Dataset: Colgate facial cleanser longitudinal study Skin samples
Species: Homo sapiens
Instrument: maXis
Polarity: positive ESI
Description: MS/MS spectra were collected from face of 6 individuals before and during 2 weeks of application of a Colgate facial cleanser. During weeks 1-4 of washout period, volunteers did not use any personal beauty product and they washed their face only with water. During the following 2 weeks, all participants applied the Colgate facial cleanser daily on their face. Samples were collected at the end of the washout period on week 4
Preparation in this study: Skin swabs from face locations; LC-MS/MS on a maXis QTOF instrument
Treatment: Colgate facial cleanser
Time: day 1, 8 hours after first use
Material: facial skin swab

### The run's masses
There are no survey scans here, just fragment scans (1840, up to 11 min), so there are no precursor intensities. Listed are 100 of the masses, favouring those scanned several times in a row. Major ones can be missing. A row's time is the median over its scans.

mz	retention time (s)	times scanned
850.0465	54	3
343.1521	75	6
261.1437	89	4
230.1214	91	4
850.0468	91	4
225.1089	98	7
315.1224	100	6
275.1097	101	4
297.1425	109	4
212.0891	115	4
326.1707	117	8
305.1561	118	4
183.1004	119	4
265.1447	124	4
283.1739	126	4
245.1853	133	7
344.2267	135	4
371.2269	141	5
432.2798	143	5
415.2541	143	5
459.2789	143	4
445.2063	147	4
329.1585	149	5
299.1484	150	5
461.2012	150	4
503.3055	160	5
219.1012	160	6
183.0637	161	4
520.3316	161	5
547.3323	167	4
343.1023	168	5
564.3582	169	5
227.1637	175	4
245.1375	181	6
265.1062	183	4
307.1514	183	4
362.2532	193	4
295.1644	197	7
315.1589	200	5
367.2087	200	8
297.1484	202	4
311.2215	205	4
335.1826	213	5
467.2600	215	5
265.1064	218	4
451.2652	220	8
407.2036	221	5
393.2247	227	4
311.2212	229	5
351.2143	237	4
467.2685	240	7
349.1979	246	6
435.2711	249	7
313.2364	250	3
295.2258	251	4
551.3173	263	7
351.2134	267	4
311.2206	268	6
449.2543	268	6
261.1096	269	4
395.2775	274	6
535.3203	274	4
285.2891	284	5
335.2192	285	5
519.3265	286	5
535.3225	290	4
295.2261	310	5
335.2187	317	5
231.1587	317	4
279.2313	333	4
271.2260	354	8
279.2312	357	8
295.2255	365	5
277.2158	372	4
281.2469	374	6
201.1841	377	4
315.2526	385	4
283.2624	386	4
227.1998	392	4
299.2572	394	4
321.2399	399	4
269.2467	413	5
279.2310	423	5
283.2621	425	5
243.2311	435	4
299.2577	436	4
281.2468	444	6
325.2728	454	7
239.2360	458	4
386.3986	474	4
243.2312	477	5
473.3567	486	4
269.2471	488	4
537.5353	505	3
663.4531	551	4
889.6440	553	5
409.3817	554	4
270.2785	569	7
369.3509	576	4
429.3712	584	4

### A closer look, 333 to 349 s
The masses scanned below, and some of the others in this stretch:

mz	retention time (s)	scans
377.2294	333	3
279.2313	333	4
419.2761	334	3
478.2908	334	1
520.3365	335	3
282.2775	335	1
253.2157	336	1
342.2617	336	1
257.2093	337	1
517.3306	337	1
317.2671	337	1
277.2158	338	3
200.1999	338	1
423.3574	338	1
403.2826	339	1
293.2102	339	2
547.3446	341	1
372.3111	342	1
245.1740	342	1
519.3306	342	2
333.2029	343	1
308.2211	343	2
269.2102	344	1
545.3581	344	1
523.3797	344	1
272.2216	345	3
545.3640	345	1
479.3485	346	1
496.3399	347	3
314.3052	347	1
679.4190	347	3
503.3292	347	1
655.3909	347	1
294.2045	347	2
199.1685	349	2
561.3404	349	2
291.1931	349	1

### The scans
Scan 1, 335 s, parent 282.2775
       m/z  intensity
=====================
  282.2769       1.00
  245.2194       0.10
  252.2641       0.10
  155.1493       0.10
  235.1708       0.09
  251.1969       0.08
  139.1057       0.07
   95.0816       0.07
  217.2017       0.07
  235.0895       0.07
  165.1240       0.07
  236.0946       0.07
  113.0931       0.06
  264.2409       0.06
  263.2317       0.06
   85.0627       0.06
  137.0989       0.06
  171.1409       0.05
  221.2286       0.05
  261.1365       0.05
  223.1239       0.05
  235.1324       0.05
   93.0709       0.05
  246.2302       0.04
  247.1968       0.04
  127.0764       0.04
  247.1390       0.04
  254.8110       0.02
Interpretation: The ion is C18H36NO+. This scan alone may not settle the call.

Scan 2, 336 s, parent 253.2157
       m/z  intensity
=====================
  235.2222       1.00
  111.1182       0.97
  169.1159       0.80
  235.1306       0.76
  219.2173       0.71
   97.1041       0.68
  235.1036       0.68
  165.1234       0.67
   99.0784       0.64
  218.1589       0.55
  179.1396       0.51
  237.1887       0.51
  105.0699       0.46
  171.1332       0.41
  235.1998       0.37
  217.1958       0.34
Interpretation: Tentative composition C16H29O2+. Some main peaks are unassigned, so the spectrum may be mixed.

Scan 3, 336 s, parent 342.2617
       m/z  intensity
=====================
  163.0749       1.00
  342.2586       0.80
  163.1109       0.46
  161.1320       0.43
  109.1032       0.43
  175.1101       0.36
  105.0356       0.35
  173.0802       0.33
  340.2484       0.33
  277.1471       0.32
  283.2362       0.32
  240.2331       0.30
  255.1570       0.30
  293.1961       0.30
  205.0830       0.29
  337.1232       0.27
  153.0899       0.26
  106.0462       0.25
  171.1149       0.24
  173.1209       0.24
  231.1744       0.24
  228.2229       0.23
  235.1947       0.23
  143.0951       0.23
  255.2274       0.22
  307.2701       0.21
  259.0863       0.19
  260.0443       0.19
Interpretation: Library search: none. Ranked ion formulas (unconfirmed): C19H36NO4+, score 0.43.

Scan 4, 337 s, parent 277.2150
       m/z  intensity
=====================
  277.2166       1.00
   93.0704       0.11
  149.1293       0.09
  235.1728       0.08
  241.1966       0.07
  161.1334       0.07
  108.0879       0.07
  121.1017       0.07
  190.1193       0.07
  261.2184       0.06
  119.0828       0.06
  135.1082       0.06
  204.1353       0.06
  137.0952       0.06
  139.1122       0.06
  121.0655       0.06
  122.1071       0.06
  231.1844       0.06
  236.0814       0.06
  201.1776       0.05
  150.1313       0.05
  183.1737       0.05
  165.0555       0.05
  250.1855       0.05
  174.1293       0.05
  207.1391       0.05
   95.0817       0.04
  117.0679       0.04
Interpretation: Tentative composition C18H29O2+.

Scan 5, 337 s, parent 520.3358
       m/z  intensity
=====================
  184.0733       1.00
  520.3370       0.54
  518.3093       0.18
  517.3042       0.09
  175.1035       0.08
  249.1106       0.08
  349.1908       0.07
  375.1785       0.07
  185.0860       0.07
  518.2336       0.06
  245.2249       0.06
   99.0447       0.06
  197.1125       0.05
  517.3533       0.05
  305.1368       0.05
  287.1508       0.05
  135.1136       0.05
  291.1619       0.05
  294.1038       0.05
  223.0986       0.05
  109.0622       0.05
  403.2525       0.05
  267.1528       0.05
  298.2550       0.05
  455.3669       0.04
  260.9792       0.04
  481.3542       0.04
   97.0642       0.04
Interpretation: Tentatively the lipid LPC 18:2 (C26H50NO7P, [M+H]+). This scan alone may not settle the call. Estimated probability 0.54.
Annotated peaks: m/z 97.0642 C6H9O+ | m/z 99.0447 C5H7O2+ | m/z 184.0733 C5H15NO4P+ | m/z 245.2249 C18H29+ | m/z 249.1106 C14H17O4+ | m/z 520.3370 precursor

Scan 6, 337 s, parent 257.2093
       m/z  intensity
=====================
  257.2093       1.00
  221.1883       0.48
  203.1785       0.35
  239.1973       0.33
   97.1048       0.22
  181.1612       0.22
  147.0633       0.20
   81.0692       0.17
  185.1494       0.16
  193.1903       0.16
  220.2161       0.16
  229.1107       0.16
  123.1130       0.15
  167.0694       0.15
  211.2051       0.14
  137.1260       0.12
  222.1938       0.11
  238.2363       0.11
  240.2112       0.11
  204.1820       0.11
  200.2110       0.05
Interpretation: Tentative composition C15H29O3+.

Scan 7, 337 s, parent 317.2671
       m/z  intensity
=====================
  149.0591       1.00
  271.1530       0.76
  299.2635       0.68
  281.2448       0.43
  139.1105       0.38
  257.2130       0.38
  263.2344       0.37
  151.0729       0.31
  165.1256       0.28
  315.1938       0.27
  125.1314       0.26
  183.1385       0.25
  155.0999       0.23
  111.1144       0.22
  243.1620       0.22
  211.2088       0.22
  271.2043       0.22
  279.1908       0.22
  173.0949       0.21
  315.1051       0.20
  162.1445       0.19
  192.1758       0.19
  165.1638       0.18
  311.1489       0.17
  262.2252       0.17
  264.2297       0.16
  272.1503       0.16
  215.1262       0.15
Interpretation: Tentative composition C18H37O4+.

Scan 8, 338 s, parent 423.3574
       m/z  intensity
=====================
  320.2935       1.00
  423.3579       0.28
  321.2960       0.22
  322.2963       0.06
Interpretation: Tentative composition C25H47N2O3+. This scan alone may not settle the call. Estimated probability 0.74.
Annotated peaks: m/z 320.2935 C21H38NO+ (C4H9NO2 lost) | m/z 423.3579 precursor
Candidates, with the chance of each: CCCCCCC(O)CC=CCCCCCCCC(=O)NCCC[N+](C)(C)CC(=O)[O-] as [M+H-H2O]+ (0.27) | CCCCCC=CCC=CCCCCCCCC(=O)NCCC[N+](C)(C)CC(=O)[O-] as [M+H]+ (0.06) | other (0.67)

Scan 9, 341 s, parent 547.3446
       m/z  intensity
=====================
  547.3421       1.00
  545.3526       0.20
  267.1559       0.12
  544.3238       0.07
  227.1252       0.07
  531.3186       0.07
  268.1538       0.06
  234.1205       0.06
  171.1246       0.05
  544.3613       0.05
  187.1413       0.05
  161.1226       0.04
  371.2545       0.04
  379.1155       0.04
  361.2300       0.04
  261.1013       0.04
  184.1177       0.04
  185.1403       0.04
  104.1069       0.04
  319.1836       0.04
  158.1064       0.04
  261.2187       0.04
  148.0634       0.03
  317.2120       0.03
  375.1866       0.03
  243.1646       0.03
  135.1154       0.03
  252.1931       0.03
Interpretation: The ion is C26H52NaO10+. Another ion of the same compound would help confirm this.

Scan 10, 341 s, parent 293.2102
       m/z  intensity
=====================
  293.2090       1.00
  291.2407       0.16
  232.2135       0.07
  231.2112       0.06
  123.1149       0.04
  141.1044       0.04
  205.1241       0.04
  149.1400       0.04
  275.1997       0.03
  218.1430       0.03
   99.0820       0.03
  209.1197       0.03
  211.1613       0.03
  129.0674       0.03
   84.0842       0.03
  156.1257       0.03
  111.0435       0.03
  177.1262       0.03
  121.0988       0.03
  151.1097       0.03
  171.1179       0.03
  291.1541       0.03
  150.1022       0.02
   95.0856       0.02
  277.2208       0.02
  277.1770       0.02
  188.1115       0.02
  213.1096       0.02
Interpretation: The ion is C18H29O3+. This scan alone may not settle the call.

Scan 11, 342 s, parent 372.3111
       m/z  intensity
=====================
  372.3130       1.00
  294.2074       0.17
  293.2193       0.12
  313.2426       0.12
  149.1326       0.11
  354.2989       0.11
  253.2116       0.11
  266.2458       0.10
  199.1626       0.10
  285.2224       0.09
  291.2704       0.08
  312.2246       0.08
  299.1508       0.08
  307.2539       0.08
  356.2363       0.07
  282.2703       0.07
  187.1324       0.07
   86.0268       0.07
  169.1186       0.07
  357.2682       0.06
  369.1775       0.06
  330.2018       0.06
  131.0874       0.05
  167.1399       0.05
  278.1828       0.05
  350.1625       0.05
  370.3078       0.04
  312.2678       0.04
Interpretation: Tentative composition C21H42NO4+.

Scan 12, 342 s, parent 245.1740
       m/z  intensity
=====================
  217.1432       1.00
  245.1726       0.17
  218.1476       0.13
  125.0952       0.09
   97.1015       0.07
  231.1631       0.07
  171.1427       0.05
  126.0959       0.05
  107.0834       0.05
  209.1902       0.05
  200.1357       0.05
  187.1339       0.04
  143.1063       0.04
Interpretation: Ion C13H25O4+, likely [M+H]+ of C13H24O4; structure open. This scan alone may not settle the call. Estimated probability 0.90.
Annotated peaks: m/z 97.1015 C7H13+ (C6H12O4 lost) | m/z 125.0952 C8H13O+ (C5H12O3 lost) | m/z 143.1063 C8H15O2+ (C5H10O2 lost) | m/z 187.1339 C10H19O3+ (C3H6O lost) | m/z 217.1432 C11H21O4+ (C2H4 lost) | m/z 245.1726 precursor
Candidates for C13H24O4 [M+H]+, with the chance of each: Diethyl azelate, CCOC(=O)CCCCCCCC(=O)OCC (0.11) | diethyl 2-hexylpropanedioate, CCCCCCC(C(=O)OCC)C(=O)OCC (0.05) | other (0.84)

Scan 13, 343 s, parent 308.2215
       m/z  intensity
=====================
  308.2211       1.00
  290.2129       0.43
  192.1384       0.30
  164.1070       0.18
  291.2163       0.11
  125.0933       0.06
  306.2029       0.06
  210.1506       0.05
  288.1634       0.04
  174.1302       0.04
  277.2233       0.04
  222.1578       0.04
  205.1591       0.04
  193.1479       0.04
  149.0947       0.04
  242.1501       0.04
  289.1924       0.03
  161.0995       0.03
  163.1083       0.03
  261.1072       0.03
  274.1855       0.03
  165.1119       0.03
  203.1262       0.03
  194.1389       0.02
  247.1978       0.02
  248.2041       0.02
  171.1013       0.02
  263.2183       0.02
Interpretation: Ion C18H30NO3+, likely [M+H]+ of C18H29NO3; structure open. Estimated probability 0.80.
Annotated peaks: m/z 149.0947 C10H13O+ (C8H17NO2 lost) | m/z 164.1070 C10H14NO+ (C8H16O2 lost) | m/z 171.1013 C9H15O3+ (C9H15N lost) | m/z 192.1384 C12H18NO+ (C6H12O2 lost) | m/z 205.1591 C14H21O+ (C4H9NO2 lost) | m/z 290.2129 C18H28NO2+ (H2O lost) | m/z 308.2211 precursor

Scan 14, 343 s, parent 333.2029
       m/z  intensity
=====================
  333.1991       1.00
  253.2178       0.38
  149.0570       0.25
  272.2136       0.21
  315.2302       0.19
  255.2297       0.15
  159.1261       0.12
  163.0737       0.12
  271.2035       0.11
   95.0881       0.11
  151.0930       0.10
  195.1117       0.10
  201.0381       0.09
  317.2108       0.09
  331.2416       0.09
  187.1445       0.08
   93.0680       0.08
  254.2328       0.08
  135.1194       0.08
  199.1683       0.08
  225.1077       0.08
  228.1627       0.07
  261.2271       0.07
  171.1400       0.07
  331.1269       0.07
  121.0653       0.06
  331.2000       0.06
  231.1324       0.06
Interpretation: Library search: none. No confident formula. Precursor loses C6H10O4 to 187.1445. Small ions: 121.0653 C8H9O+.

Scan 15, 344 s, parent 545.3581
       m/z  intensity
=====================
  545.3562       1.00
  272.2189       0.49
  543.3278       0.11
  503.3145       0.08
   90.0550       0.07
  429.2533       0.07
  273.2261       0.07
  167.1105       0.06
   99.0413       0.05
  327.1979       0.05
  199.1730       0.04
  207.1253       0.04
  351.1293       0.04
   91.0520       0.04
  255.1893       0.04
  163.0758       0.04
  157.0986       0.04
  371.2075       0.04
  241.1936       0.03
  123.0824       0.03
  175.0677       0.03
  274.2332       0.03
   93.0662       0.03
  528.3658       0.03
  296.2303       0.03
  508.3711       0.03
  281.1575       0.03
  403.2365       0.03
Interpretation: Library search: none. No confident formula. Precursor loses C3H6 to 503.3145. Small ions: 90.0550 C3H8NO2+.

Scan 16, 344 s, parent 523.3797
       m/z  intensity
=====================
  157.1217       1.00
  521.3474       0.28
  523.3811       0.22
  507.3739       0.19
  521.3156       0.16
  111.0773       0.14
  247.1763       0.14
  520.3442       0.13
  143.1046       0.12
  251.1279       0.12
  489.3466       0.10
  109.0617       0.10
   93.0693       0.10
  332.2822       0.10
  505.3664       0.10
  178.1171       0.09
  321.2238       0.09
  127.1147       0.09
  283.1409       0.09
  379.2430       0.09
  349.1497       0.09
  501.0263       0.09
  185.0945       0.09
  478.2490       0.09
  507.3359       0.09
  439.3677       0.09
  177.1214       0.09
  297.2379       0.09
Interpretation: Tentative composition C27H55O9+. This scan alone may not settle the call.

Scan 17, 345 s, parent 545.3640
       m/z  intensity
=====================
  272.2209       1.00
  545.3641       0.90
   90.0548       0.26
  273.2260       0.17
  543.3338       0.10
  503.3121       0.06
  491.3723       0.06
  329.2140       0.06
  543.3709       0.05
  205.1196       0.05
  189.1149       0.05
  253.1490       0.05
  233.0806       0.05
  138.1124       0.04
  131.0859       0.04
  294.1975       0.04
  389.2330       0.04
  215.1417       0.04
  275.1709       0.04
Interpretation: Tentative composition C27H54NaO9+. Another ion of the same compound would help confirm this. Some main peaks are unassigned, so the spectrum may be mixed.

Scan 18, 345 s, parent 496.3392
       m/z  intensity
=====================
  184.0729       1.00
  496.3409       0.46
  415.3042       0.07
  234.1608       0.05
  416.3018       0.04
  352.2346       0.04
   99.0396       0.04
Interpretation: Tentative composition C24H51NO7P+. Estimated probability 0.84. Likely class: Glycerophospholipids.
Annotated peaks: m/z 184.0729 C5H15NO4P+ | m/z 496.3409 precursor

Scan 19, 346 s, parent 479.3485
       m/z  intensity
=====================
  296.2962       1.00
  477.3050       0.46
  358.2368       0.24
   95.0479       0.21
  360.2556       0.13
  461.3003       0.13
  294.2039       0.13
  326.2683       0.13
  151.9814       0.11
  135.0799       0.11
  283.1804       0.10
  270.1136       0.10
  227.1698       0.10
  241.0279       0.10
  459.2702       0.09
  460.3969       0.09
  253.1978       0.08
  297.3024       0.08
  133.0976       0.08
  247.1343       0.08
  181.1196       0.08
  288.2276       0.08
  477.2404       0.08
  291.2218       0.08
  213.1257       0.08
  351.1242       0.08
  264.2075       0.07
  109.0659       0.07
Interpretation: [M+H]+ of C24H50N2O5S; a weak lead is CCCCCCCCCCCCCCCC(=O)NCCC[N+](C)(C)CC(O)CS(=O)(=O)[O-] or something close to it. This scan alone may not settle the call. Estimated probability 0.62.
Annotated peaks: m/z 95.0479 C6H7O+ | m/z 109.0659 C7H9O+ | m/z 133.0976 C5H13N2O2+ | m/z 135.0799 C9H11O+ | m/z 213.1257 C15H17O+ | m/z 253.1978 C16H29S+ | m/z 296.2962 C19H38NO+ (C5H13NO4S lost) | m/z 326.2683 C19H36NO3+ | m/z 360.2556 C19H38NO3S+ (C5H13NO2 lost)

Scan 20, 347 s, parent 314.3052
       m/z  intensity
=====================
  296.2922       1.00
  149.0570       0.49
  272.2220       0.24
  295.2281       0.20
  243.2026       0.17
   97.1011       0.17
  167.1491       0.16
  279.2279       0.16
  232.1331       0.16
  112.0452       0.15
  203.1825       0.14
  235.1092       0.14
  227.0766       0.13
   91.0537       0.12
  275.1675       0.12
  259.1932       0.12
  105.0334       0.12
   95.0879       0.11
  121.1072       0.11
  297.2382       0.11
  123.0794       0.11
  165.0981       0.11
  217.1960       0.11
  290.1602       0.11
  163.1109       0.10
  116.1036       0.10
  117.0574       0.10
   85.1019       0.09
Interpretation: The ion is C19H40NO2+. Some main peaks are unassigned, so the spectrum may be mixed.

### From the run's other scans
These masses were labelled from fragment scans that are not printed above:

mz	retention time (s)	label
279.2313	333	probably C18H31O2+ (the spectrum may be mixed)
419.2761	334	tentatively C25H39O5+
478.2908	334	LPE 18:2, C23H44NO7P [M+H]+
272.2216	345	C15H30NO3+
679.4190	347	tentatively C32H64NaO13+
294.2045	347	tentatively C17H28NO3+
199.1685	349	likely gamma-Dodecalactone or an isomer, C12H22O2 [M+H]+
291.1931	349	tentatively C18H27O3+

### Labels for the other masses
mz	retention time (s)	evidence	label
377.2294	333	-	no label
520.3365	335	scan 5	tentatively LPC 18:2, C26H50NO7P [M+H]+
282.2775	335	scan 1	probably C18H36NO+
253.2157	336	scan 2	tentatively C16H29O2+ (the spectrum may be mixed)
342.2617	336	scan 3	no label
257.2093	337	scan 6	tentatively C15H29O3+
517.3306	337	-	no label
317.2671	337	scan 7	tentatively C18H37O4+
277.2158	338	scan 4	tentatively C18H29O2+
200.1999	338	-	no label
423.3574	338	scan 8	tentatively C25H47N2O3+
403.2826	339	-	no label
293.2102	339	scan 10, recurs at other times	probably C18H29O3+ (perhaps background, or a peak's tail)
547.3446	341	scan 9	probably C26H52NaO10+
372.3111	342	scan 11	tentatively C21H42NO4+
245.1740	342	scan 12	probably C13H24O4 [M+H]+
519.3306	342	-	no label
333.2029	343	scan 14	no label
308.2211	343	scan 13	probably C18H29NO3 [M+H]+
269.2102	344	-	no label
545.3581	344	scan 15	no label
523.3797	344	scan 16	tentatively C27H55O9+
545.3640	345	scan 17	tentatively C27H54NaO9+ (the spectrum may be mixed)
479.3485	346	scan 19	tentatively CCCCCCCCCCCCCCCC(=O)NCCC[N+](C)(C)CC(O)CS(=O)(=O)[O-] or an isomer, C24H50N2O5S [M+H]+, usually a lab contaminant
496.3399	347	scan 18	tentatively C24H51NO7P+
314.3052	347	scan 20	probably C19H40NO2+ (the spectrum may be mixed)
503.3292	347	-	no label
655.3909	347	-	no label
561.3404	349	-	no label